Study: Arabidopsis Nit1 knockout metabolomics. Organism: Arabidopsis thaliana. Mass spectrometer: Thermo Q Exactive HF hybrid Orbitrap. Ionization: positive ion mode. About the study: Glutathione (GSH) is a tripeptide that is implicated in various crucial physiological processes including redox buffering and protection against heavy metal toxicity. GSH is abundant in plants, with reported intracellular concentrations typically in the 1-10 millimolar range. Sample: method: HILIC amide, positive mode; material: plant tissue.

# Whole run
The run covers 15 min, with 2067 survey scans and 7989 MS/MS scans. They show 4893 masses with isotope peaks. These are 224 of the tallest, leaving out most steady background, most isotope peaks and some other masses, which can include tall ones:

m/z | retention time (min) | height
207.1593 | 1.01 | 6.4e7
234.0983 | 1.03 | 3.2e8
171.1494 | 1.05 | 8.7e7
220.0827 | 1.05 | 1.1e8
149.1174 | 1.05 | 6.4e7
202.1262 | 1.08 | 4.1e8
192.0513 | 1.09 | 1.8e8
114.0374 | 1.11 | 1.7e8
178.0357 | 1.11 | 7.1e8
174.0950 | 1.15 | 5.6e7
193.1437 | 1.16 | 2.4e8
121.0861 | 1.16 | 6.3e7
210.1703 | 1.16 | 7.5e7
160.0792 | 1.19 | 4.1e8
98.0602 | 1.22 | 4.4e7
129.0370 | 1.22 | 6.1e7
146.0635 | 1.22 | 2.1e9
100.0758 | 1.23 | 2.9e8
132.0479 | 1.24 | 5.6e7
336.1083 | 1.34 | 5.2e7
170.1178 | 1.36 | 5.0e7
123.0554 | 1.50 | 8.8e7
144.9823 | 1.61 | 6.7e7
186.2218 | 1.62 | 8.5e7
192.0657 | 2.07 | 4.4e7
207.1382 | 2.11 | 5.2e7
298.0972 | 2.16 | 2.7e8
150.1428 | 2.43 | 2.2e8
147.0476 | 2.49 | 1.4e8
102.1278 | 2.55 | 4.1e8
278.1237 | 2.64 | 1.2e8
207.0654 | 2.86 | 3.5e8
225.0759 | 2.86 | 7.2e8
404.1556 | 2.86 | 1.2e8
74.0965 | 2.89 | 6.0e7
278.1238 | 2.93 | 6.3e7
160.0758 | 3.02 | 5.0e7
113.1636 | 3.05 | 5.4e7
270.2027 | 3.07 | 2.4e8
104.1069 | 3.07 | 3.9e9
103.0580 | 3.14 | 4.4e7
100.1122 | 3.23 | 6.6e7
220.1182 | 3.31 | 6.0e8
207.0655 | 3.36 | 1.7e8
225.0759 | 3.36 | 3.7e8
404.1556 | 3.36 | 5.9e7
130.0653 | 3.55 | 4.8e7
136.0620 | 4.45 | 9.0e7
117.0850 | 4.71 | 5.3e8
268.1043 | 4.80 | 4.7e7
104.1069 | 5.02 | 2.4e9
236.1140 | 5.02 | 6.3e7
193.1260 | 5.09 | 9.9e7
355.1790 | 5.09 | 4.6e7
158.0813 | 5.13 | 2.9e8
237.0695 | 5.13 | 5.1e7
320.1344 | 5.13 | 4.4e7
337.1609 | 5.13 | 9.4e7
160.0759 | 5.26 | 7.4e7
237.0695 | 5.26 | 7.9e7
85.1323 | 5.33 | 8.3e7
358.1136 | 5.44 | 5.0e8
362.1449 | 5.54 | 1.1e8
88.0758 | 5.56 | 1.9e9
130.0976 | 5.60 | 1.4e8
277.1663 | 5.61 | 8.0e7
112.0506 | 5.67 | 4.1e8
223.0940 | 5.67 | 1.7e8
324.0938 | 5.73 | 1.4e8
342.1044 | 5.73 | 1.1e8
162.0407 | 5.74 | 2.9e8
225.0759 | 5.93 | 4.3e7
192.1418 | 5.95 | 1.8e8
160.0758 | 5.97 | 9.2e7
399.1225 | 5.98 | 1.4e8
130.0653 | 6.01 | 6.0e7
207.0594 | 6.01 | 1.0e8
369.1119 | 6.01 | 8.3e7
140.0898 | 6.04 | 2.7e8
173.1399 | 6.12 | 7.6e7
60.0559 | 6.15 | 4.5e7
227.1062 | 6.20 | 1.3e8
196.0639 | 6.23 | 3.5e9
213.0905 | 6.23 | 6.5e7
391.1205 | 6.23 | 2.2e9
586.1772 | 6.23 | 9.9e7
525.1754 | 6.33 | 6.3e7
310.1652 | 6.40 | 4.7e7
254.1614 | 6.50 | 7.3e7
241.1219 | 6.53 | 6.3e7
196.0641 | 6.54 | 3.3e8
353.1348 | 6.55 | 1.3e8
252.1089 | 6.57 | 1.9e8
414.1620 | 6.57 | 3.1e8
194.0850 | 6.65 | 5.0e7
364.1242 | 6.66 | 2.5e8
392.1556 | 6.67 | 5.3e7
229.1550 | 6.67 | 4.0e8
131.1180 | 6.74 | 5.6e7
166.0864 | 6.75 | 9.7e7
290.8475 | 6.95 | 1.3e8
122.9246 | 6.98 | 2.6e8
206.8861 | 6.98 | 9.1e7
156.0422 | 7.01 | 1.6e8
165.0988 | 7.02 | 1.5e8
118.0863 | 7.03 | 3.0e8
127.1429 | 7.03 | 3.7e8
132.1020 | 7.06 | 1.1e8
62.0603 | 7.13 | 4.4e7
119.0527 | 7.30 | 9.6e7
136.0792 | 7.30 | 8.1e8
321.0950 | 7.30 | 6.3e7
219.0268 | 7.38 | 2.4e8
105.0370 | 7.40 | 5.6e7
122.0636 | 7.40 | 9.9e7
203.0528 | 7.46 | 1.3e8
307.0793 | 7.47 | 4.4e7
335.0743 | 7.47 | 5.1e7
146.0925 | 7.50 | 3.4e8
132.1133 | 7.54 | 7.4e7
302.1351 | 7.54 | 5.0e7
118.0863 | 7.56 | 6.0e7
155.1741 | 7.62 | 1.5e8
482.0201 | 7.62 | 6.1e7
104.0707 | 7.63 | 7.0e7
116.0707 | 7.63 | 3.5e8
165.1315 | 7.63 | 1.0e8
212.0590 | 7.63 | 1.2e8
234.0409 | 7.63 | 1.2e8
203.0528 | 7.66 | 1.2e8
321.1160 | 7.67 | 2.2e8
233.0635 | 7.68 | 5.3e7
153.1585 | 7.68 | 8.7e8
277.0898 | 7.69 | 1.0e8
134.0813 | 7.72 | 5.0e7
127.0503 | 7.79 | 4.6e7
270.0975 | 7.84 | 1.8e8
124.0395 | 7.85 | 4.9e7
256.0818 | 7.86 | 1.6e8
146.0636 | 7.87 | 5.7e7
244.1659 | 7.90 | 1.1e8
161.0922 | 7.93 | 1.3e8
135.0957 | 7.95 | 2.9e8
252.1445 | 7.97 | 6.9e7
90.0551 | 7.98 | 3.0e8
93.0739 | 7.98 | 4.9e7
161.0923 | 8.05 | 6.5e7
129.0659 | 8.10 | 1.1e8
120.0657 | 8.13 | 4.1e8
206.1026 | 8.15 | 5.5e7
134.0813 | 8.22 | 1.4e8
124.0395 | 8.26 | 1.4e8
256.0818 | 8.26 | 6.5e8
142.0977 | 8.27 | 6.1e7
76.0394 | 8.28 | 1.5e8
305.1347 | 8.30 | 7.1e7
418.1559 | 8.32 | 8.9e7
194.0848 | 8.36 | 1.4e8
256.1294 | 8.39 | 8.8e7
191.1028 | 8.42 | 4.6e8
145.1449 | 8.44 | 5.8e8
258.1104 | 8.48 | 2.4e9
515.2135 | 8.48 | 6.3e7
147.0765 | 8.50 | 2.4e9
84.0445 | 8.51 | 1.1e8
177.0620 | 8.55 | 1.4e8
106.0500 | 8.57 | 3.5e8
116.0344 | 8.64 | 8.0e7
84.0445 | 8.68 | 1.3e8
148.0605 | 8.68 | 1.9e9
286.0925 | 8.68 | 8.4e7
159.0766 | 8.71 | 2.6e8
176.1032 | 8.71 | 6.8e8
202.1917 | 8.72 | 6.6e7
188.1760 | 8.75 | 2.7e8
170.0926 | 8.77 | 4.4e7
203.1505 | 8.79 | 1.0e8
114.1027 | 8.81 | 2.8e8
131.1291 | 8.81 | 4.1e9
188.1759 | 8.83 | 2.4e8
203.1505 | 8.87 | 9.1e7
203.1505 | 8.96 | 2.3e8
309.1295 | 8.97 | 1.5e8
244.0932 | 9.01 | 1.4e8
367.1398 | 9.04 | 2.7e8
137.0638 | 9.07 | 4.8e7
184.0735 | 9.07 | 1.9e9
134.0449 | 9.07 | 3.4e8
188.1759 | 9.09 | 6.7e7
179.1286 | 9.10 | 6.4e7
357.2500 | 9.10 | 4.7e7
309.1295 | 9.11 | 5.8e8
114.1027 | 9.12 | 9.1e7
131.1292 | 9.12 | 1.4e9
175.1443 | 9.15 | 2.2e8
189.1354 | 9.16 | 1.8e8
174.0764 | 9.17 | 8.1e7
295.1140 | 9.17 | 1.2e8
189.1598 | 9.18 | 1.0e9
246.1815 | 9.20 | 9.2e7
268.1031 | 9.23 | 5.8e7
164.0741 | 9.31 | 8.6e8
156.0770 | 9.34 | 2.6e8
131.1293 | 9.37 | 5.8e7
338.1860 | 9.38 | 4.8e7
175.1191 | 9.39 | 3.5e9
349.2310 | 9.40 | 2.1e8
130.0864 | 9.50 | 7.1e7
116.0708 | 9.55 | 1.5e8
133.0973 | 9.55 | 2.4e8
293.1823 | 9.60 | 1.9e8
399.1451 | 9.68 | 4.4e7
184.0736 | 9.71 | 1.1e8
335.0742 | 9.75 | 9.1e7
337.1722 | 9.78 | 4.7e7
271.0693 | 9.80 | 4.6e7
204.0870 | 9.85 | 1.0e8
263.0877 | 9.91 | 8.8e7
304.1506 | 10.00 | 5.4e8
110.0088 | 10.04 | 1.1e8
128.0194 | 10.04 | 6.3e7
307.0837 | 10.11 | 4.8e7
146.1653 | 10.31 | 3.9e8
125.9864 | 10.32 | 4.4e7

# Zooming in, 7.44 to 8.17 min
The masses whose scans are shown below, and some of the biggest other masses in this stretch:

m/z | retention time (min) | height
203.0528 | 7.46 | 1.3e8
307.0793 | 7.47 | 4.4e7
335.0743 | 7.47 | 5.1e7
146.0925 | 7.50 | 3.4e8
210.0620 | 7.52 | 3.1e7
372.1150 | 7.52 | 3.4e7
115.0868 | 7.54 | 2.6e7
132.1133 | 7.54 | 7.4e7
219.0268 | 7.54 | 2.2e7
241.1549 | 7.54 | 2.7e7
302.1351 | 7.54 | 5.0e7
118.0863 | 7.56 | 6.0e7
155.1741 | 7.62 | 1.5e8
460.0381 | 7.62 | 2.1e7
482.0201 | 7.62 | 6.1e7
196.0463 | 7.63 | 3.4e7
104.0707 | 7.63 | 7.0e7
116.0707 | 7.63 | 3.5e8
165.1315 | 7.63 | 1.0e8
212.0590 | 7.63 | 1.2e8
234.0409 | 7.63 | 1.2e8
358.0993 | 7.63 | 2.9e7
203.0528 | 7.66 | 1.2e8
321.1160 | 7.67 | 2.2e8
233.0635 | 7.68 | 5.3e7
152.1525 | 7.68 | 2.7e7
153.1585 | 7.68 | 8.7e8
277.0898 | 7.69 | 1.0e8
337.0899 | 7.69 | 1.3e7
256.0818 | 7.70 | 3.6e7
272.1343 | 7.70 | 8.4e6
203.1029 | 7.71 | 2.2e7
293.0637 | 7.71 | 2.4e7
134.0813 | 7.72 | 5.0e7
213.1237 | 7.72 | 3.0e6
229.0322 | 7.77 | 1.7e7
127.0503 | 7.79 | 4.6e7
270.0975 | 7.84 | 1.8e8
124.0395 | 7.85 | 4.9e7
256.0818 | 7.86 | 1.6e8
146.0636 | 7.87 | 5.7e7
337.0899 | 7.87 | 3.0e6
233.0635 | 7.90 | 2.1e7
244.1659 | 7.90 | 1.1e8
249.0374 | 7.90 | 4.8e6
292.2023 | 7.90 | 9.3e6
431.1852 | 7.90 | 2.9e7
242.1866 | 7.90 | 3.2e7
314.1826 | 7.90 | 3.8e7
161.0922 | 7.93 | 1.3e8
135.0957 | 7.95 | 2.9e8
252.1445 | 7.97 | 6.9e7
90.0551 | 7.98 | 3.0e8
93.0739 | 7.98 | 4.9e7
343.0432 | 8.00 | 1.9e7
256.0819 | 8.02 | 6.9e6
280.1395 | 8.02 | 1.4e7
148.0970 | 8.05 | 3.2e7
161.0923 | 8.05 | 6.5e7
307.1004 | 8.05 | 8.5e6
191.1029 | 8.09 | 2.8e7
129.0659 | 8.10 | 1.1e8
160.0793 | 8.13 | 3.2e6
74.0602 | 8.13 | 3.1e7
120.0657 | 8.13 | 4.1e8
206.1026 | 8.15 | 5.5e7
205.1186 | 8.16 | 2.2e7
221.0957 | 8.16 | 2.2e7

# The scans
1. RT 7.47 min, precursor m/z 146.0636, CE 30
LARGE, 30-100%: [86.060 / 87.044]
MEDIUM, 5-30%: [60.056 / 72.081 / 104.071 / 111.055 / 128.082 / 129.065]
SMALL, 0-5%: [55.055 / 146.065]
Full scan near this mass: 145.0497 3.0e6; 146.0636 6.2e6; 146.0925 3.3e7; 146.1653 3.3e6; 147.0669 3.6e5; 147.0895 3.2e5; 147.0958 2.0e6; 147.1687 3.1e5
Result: Tentative composition C6H12NOS+. This scan alone may not settle the call. The spectrum may be mixed.

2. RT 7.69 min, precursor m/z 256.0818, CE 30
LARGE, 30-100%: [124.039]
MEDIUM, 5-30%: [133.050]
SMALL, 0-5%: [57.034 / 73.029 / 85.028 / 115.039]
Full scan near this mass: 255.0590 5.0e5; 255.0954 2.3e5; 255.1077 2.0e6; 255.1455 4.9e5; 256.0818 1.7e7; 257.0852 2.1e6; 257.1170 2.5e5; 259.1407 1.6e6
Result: [M]+ of C11H14NO6, probably ribosylnicotinic acid, O=C([O-])c1ccc[n+](C2OC(CO)C(O)C2O)c1. Likely class: Organooxygen compounds.
Ranked candidates for C11H13NO6 [M]+:
- 0.83 ribosylnicotinic acid, O=C([O-])c1ccc[n+](C2OC(CO)C(O)C2O)c1
- 0.17 not listed
Annotated peaks:
- 124.039: C6H6NO2+ (*[n+]1cccc(C(=O)[O-])c1)
- 133.050: C5H9O4+ (*C1OC(CO)C(O)C1O)

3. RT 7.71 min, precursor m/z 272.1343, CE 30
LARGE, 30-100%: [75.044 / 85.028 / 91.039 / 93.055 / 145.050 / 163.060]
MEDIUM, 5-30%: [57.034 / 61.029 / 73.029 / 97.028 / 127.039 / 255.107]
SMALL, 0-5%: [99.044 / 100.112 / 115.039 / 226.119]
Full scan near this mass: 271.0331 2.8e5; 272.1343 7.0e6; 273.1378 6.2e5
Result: Tentatively 2-(alpha-galactosyl)glycerol, OCC(CO)OC1OC(CO)C(O)C(O)C1O or a related isomer (C9H18O8, [M+NH4]+). Likely class: Glycerolipids.
Annotated peaks:
- 57.034: C3H5O+
- 61.029: C2H5O2+
- 73.029: C3H5O2+
- 75.044: C3H7O2+ loss of C6H15NO6
- 85.028: C4H5O2+
- 91.039: C3H7O3+ loss of C6H15NO5
- 93.055: C3H9O3+ loss of C6H13NO5
- 97.028: C5H5O2+
- 127.039: C6H7O3+
- 145.050: C6H9O4+
- 163.060: C6H11O5+
- 255.107: C9H19O8+ loss of NH3

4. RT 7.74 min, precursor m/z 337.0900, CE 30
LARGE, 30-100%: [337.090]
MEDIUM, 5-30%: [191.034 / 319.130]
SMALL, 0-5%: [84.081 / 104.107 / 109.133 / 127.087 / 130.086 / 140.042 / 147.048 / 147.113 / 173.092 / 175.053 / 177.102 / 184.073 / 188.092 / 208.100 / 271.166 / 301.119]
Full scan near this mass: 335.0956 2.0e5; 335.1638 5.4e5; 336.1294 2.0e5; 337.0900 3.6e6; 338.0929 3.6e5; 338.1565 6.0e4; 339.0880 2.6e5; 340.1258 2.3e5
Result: Tentative composition C11H22KO9+. This ion alone may not settle the call.

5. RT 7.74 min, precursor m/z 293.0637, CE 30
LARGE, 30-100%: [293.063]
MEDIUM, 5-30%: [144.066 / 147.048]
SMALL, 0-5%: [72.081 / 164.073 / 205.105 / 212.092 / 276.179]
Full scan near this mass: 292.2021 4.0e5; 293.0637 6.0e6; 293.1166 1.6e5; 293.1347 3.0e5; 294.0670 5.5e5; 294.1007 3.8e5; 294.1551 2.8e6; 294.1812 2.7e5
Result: Appears at about the same time as scan 3, and together they fit one molecule, C9H18O8, as [M+NH4]+ there and [M+K]+ here. That would make the ion C9H18KO8+.

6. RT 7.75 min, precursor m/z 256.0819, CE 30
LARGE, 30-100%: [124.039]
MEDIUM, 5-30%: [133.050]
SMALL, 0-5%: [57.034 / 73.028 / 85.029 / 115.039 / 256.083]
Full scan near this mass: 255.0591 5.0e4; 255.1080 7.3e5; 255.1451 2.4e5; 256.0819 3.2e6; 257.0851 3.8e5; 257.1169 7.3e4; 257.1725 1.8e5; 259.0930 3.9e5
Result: [M]+ of C11H14NO6, probably ribosylnicotinic acid, O=C([O-])c1ccc[n+](C2OC(CO)C(O)C2O)c1. Likely class: Organooxygen compounds.
Ranked candidates for C11H13NO6 [M]+:
- 0.83 ribosylnicotinic acid, O=C([O-])c1ccc[n+](C2OC(CO)C(O)C2O)c1
- 0.17 not listed
Annotated peaks:
- 124.039: C6H6NO2+ (*[n+]1cccc(C(=O)[O-])c1)
- 133.050: C5H9O4+ (*C1OC(CO)C(O)C1O)
- 256.083: C11H14NO6+ precursor

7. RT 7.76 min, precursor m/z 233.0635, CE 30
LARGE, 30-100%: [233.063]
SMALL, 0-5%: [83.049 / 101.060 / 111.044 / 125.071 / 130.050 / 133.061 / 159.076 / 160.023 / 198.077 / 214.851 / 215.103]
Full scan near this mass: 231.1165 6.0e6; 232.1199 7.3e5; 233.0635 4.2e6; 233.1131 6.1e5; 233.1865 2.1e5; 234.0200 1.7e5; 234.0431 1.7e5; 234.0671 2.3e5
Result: Composition C7H14NaO7+; not identified further. This ion alone may not settle the call.

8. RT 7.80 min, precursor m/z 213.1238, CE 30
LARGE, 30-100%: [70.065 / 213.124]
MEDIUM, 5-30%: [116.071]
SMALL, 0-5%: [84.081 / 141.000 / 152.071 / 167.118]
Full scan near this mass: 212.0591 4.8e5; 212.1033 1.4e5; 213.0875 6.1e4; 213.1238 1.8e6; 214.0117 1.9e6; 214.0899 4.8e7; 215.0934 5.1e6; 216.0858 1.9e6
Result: Likely Pro-Pro, O=C(O)C1CCCN1C(=O)C1CCCN1 or a close isomer (C10H16N2O3, [M+H]+). Likely class: Carboxylic acids and derivatives.
Annotated peaks:
- 70.065: C4H8N+ loss of C6H9NO3
- 116.071: C5H10NO2+ loss of C5H7NO
- 213.124: C10H17N2O3+ precursor

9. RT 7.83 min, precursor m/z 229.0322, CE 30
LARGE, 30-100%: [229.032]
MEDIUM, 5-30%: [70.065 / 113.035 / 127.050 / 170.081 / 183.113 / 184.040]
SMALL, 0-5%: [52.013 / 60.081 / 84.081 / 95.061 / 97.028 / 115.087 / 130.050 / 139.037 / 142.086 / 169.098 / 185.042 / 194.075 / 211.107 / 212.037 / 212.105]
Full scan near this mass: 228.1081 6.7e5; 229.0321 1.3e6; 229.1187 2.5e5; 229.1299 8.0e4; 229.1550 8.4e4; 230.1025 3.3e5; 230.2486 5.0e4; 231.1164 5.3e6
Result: Mass differences fit CO2 to 185.042. Small ions: 113.035 C4H5N2O2+, 97.028 C5H5O2+. No formula scored well. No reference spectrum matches.

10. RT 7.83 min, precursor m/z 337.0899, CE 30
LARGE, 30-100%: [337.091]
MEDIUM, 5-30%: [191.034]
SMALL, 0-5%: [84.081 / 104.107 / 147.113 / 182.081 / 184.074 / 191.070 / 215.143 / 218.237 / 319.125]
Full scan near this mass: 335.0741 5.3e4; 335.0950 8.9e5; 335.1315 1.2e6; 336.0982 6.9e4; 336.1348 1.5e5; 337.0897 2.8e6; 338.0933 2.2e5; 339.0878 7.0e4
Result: Composition C11H22KO9+; not identified further. This ion alone may not settle the call.

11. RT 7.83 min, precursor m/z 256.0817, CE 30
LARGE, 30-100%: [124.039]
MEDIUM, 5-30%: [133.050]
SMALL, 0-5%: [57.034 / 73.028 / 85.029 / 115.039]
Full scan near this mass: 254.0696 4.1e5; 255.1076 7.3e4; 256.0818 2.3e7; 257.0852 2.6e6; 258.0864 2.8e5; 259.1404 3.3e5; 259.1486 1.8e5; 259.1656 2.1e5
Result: [M]+ of C11H14NO6, probably ribosylnicotinic acid, O=C([O-])c1ccc[n+](C2OC(CO)C(O)C2O)c1. Likely class: Organooxygen compounds.
Ranked candidates for C11H13NO6 [M]+:
- 0.83 ribosylnicotinic acid, O=C([O-])c1ccc[n+](C2OC(CO)C(O)C2O)c1
- 0.17 not listed
Annotated peaks:
- 124.039: C6H6NO2+ (*[n+]1cccc(C(=O)[O-])c1)
- 133.050: C5H9O4+ (*C1OC(CO)C(O)C1O)

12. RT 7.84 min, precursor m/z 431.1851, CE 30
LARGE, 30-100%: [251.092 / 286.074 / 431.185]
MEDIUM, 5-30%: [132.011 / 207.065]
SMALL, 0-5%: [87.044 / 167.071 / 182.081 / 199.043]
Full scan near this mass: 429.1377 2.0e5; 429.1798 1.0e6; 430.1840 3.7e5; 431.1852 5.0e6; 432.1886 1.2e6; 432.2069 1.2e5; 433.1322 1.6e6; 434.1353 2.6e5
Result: Formula candidates: C19H31N2O7S+ 0.69. Top candidate: [M+H]+ of C19H30N2O7S. Under C19H31N2O7S+: peaks explained: 286.074 C12H16NO5S+, 251.092 C13H15O5+, 207.065 C11H11O4+, 199.043 C9H11O3S+, 167.071 C9H11O3+, 132.011 C4H6NO2S+. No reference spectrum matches.

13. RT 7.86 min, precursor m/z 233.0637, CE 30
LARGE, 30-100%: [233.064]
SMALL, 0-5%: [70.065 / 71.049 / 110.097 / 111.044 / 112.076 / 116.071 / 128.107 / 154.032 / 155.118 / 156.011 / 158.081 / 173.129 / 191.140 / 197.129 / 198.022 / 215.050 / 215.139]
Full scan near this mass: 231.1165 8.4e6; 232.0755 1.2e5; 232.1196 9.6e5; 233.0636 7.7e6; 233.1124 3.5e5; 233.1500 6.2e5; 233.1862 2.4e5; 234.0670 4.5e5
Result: Small ions: 112.076 C6H10NO+, 71.049 C4H7O+, 70.065 C4H8N+. Commonly read as 70.065 (proline immonium), though other structures fit. No formula scored well. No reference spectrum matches.

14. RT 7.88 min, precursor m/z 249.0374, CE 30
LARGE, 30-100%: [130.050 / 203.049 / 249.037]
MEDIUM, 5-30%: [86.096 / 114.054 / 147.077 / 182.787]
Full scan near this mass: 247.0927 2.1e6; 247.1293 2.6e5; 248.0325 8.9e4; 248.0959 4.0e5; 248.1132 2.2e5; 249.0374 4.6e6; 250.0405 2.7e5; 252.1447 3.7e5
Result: Small ions: 130.050 C5H8NO3+. No formula scored well. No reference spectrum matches.

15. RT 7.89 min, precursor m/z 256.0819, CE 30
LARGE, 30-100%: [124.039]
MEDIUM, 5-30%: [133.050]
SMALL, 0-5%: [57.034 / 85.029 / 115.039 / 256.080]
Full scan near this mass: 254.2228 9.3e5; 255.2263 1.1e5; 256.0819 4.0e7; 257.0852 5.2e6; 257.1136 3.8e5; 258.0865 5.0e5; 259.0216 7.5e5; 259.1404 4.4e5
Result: [M]+ of C11H14NO6, probably ribosylnicotinic acid, O=C([O-])c1ccc[n+](C2OC(CO)C(O)C2O)c1. Likely class: Organooxygen compounds.
Ranked candidates for C11H13NO6 [M]+:
- 0.83 ribosylnicotinic acid, O=C([O-])c1ccc[n+](C2OC(CO)C(O)C2O)c1
- 0.17 not listed
Annotated peaks:
- 124.039: C6H6NO2+ (*[n+]1cccc(C(=O)[O-])c1)
- 133.050: C5H9O4+ (*C1OC(CO)C(O)C1O)
- 256.080: C11H14NO6+ precursor

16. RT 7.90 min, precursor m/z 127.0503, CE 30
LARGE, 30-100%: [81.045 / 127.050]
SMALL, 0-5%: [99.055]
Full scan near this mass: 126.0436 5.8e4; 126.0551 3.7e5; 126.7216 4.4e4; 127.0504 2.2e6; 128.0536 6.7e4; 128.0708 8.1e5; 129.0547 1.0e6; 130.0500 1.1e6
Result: Tentatively 4-imidazoleacetic acid, O=C(O)Cc1cnc[nH]1 (C5H6N2O2, [M+H]+). Likely class: Azoles.
Ranked candidates for C5H6N2O2 [M+H]+:
- 0.56 4-imidazoleacetic acid, O=C(O)Cc1cnc[nH]1
- 0.12 4,5-dihydropyrimidine-4-carboxylic acid, O=C(O)C1CC=NC=N1
- 0.32 not listed
Annotated peaks:
- 81.045: C4H5N2+ loss of CH2O2
- 127.050: C5H7N2O2+ precursor

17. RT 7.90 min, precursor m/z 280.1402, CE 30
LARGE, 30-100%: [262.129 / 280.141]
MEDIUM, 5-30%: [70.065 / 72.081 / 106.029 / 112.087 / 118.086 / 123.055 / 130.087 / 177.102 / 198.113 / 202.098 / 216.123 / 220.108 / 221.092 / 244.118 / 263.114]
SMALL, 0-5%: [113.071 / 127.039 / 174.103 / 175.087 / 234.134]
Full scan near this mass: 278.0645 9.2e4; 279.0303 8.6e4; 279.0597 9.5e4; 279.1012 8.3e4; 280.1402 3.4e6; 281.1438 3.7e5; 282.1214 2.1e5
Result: Tentative composition C11H22NO7+. This ion alone may not settle the call.
Annotated peaks:
- 70.065: C4H8N+
- 72.081: C4H10N+
- 106.029: C6H4NO+
- 118.086: C5H12NO2+ loss of C6H10O5
- 127.039: C6H7O3+
- 130.087: C6H12NO2+ loss of C5H10O5
- 198.113: C10H16NO3+
- 216.123: C10H18NO4+ loss of CH2O2 + H2O
- 234.134: C10H20NO5+ loss of CH2O2
- 244.118: C11H18NO5+ loss of 2 H2O
- 262.129: C11H20NO6+ loss of H2O
- 280.141: C11H22NO7+ precursor

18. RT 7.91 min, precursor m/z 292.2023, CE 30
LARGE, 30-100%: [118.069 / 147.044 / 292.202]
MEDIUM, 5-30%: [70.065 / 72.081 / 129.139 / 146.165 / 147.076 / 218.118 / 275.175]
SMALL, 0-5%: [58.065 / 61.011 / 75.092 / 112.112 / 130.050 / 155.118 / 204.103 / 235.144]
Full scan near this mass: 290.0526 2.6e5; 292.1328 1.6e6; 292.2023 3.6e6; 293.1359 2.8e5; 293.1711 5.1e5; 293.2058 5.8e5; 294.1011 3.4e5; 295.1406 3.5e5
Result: Composition C16H26N3O2+; not identified further.
Annotated peaks:
- 70.065: C4H8N+
- 72.081: C4H10N+
- 112.112: C7H14N+ loss of C9H12N2O2
- 129.139: C7H17N2+ loss of C9H9NO2
- 146.165: C7H20N3+ loss of C9H6O2
- 147.044: C9H7O2+ loss of C7H19N3
- 204.103: C12H14NO2+ loss of C4H12N2
- 218.118: C13H16NO2+ loss of C3H10N2
- 235.144: C13H19N2O2+ loss of C3H7N
- 275.175: C16H23N2O2+ loss of NH3
- 292.202: C16H26N3O2+ precursor

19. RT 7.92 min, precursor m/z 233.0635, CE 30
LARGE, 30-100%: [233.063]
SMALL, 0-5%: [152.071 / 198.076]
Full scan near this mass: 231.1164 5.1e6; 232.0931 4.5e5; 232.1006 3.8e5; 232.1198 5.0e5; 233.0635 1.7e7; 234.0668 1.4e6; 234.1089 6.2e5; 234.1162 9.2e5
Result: Composition C7H14NaO7+; not identified further. This ion alone may not settle the call.

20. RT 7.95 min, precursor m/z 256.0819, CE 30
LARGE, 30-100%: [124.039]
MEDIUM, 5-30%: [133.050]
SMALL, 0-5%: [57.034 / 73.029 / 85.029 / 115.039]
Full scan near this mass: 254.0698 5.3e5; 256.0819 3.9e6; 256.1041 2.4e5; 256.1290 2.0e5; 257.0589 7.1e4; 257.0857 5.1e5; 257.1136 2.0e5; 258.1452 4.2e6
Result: [M]+ of C11H14NO6, probably ribosylnicotinic acid, O=C([O-])c1ccc[n+](C2OC(CO)C(O)C2O)c1.
Ranked candidates for C11H13NO6 [M]+:
- 0.83 ribosylnicotinic acid, O=C([O-])c1ccc[n+](C2OC(CO)C(O)C2O)c1
- 0.17 not listed
Annotated peaks:
- 124.039: C6H6NO2+ (*[n+]1cccc(C(=O)[O-])c1)
- 133.050: C5H9O4+ (*C1OC(CO)C(O)C1O)

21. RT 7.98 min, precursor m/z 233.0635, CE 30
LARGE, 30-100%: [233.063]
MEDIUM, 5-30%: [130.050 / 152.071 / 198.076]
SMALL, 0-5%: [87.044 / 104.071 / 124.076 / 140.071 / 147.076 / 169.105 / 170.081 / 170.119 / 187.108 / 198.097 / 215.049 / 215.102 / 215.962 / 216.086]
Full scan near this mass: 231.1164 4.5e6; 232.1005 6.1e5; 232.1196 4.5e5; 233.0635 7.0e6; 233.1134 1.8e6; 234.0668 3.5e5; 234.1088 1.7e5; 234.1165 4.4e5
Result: Tentative composition C7H14NaO7+. This ion alone may not settle the call.

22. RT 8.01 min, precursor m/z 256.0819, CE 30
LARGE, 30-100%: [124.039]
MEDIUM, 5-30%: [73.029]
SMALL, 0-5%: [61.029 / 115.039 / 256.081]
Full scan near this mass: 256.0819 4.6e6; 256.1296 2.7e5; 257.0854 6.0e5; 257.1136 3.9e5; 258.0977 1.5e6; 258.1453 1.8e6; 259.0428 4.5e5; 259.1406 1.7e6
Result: [M]+ of C11H14NO6, probably ribosylnicotinic acid, O=C([O-])c1ccc[n+](C2OC(CO)C(O)C2O)c1. Likely class: Organooxygen compounds.
Ranked candidates for C11H13NO6 [M]+:
- 0.82 ribosylnicotinic acid, O=C([O-])c1ccc[n+](C2OC(CO)C(O)C2O)c1
- 0.18 not listed
Annotated peaks:
- 73.029: C3H5O2+ loss of C8H9NO4
- 124.039: C6H6NO2+ (*[n+]1cccc(C(=O)[O-])c1)
- 256.081: C11H14NO6+ precursor

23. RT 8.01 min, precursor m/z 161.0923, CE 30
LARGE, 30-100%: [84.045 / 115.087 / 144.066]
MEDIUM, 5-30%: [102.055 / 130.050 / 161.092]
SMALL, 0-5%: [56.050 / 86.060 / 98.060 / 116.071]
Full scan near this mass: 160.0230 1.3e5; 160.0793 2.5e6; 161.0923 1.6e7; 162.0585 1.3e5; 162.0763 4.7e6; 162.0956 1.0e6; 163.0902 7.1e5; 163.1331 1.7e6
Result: Tentatively N5-methylglutamine, CNC(=O)CCC(N)C(=O)O (C6H12N2O3, [M+H]+). Likely class: Carboxylic acids and derivatives.
Ranked candidates for C6H12N2O3 [M+H]+:
- 0.69 N5-methylglutamine, CNC(=O)CCC(N)C(=O)O
- 0.31 not listed
Annotated peaks:
- 56.050: C3H6N+ loss of C3H7NO3
- 84.045: C4H6NO+ loss of C2H7NO2
- 102.055: C4H8NO2+ loss of C2H5NO
- 115.087: C5H11N2O+ loss of CH2O2
- 116.071: C5H10NO2+ loss of CH3NO
- 130.050: C5H8NO3+ loss of CH5N
- 144.066: C6H10NO3+ loss of NH3
- 161.092: C6H13N2O3+ precursor

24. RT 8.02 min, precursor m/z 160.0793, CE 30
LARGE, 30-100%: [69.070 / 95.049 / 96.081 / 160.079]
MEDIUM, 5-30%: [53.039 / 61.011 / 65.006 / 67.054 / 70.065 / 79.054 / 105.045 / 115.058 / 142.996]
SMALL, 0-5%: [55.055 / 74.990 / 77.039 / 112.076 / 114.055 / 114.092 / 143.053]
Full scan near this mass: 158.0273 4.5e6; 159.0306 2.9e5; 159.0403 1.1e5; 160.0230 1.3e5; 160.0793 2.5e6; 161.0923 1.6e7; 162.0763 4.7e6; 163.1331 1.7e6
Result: Tentatively 6-methylsulfinylhexanenitrile, C[S+]([O-])CCCCCC#N (C7H13NOS, [M+H]+).
Ranked candidates for C7H13NOS [M+H]+:
- 0.51 6-methylsulfinylhexanenitrile, C[S+]([O-])CCCCCC#N
- 0.07 6-(methylthio)hexanenitrile oxide, CSCCCCCC#[N+][O-]
- 0.42 not listed
Annotated peaks:
- 53.039: C4H5+ loss of C3H9NOS
- 55.055: C4H7+ loss of C3H7NOS
- 61.011: C2H5S+ loss of C5H9NO
- 65.006: CH5OS+ loss of C6H9N
- 67.054: C5H7+ loss of C2H7NOS
- 69.070: C5H9+ loss of C2H5NOS
- 70.065: C4H8N+ loss of C3H6OS
- 79.054: C6H7+
- 95.049: C6H7O+
- 96.081: C6H10N+ loss of CH4OS
- 114.092: C6H12NO+ loss of CH2S
- 115.058: C6H11S+ loss of CH3NO
- 160.079: C7H14NOS+ precursor

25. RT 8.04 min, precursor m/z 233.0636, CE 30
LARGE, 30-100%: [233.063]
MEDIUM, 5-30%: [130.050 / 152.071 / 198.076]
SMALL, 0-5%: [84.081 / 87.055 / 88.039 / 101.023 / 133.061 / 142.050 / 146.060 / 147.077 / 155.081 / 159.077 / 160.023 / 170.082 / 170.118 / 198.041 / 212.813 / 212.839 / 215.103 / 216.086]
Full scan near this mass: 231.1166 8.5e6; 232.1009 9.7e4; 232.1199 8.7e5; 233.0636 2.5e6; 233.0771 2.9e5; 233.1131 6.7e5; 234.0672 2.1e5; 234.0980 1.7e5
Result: Small ions: 159.077 C6H11N2O3+, 142.050 C6H8NO3+, 130.050 C5H8NO3+, 88.039 C3H6NO2+, 87.055 C3H7N2O+. No formula scored well. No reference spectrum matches.

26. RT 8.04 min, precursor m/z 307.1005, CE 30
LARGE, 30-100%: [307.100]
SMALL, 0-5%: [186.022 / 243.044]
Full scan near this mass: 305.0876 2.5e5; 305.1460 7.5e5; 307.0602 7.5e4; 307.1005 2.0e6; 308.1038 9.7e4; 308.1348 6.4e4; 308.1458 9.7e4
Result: Composition C10H20NaO9+; not identified further. This ion alone may not settle the call.

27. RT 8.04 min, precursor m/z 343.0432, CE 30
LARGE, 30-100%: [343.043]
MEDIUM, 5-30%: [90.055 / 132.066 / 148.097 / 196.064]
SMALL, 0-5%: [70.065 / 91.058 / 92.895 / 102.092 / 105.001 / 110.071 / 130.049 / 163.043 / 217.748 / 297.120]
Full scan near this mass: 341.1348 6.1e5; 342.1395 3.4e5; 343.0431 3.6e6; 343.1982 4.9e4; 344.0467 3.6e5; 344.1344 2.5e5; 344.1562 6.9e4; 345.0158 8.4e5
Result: Small ions: 148.097 C6H14NO3+, 132.066 C5H10NO3+, 110.071 C5H8N3+, 102.092 C5H12NO+, 90.055 C3H8NO2+, 70.065 C4H8N+. No formula scored well. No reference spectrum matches.

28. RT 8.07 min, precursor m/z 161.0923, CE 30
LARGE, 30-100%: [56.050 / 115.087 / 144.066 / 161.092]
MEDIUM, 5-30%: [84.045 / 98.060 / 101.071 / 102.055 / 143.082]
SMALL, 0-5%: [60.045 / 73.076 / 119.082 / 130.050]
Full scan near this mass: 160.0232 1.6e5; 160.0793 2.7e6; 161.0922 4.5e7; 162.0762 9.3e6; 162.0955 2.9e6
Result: Tentatively 4-Acetamido-2-aminobutanoic acid, CC(=O)NCCC(N)C(=O)O (C6H12N2O3, [M+H]+). Likely class: Carboxylic acids and derivatives.
Ranked candidates for C6H12N2O3 [M+H]+:
- 0.64 4-Acetamido-2-aminobutanoic acid, CC(=O)NCCC(N)C(=O)O
- 0.08 2-acetamido-4-aminobutanoic acid, CC(=O)NC(CCN)C(=O)O
- 0.28 not listed
Annotated peaks:
- 56.050: C3H6N+ loss of C3H7NO3
- 60.045: C2H6NO+ loss of C4H7NO2
- 84.045: C4H6NO+ loss of C2H7NO2
- 98.060: C5H8NO+ loss of CH5NO2
- 101.071: C4H9N2O+ loss of C2H4O2
- 102.055: C4H8NO2+ loss of C2H5NO
- 115.087: C5H11N2O+ loss of CH2O2
- 130.050: C5H8NO3+ loss of CH5N
- 143.082: C6H11N2O2+ loss of H2O
- 144.066: C6H10NO3+ loss of NH3
- 161.092: C6H13N2O3+ precursor

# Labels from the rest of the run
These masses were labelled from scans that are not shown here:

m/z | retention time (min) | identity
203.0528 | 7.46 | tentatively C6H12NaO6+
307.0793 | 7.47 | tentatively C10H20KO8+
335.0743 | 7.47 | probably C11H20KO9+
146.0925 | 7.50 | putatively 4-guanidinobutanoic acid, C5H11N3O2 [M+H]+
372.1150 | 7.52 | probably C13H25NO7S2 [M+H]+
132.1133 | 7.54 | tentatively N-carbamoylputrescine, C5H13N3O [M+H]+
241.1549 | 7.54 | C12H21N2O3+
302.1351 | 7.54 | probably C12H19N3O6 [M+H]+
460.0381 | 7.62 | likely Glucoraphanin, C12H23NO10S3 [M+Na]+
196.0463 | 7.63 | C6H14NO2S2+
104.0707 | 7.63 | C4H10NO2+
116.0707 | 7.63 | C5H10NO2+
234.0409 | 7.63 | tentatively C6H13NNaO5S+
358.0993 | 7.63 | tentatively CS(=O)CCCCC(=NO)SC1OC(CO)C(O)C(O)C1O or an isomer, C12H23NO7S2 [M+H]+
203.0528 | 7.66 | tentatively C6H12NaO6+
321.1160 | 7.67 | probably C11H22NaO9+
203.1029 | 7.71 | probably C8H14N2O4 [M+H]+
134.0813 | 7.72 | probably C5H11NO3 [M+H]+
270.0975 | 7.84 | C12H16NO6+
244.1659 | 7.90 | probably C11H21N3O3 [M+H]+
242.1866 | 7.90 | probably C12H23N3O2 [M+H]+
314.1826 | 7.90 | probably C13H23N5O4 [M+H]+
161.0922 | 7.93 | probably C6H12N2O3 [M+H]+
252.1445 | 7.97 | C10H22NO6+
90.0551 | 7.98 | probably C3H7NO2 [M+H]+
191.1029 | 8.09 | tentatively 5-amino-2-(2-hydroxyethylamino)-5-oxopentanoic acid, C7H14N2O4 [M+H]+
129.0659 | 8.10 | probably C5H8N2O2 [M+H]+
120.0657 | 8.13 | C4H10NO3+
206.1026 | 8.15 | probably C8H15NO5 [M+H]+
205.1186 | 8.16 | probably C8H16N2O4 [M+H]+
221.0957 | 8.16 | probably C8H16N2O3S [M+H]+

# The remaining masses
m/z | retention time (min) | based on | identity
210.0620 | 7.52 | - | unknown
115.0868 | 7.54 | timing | probably [M+H-NH3]+ of the molecule that gives 132.1133 (tentatively N-carbamoylputrescine)
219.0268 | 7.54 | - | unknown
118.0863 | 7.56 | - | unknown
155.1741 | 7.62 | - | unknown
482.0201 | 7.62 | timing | probably [M+2Na-H]+ of the molecule that gives 460.0381 (likely Glucoraphanin)
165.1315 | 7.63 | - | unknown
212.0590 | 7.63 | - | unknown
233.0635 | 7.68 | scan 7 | probably C7H14NaO7+
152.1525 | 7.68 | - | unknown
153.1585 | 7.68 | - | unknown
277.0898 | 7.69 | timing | probably [M+Na]+ of the molecule that gives 272.1343 (tentatively 2-(alpha-galactosyl)glycerol or an isomer)
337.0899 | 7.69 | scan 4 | tentatively C11H22KO9+
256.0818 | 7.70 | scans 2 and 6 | likely ribosylnicotinic acid, C11H14NO6 [M]+
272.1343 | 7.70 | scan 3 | tentatively 2-(alpha-galactosyl)glycerol or an isomer, C9H18O8 [M+NH4]+
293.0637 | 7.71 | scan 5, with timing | probably [M+K]+ of the molecule that gives 272.1343 (tentatively 2-(alpha-galactosyl)glycerol or an isomer)
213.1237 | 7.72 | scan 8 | likely Pro-Pro or an isomer, C10H16N2O3 [M+H]+
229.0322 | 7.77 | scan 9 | unknown
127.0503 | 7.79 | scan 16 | tentatively 4-imidazoleacetic acid, C5H6N2O2 [M+H]+
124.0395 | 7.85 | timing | probably an in-source fragment of the molecule that gives 256.0818 (likely ribosylnicotinic acid)
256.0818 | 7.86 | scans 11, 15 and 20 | likely ribosylnicotinic acid, C11H14NO6 [M]+
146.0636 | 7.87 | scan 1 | tentatively C6H12NOS+ (the spectrum may be mixed)
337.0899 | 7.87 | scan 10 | probably C11H22KO9+
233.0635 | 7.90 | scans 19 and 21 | probably C7H14NaO7+
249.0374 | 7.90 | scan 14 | unknown
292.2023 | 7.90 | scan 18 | C16H26N3O2+
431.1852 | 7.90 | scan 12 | unknown
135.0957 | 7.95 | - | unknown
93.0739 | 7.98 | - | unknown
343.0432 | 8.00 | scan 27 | unknown
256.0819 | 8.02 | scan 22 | likely ribosylnicotinic acid, C11H14NO6 [M]+
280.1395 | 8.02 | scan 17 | tentatively C11H22NO7+
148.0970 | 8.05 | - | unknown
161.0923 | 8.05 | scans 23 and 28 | tentatively N5-methylglutamine, C6H12N2O3 [M+H]+
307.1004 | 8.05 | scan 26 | probably C10H20NaO9+
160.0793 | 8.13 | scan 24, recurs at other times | tentatively 6-methylsulfinylhexanenitrile, C7H13NOS [M+H]+ (perhaps background, or a peak's tail)
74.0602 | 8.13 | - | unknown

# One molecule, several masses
- At 7.54 min, 2 masses probably come from one molecule, tentatively N-carbamoylputrescine (C5H13N3O): 132.1133 [M+H]+ and 115.0868 [M+H-NH3]+.
- At 7.62 min, 2 masses probably come from one molecule, likely Glucoraphanin (C12H23NO10S3): 460.0381 [M+Na]+ and 482.0201 [M+2Na-H]+.
- At 7.70 min, 3 masses probably come from one molecule, tentatively 2-(alpha-galactosyl)glycerol or an isomer (C9H18O8): 272.1343 [M+NH4]+, 277.0898 [M+Na]+ and 293.0637 [M+K]+.
- At 7.86 min, 2 masses probably come from one molecule, likely ribosylnicotinic acid (C11H14NO6): 256.0818 [M]+ and 124.0395 fragment.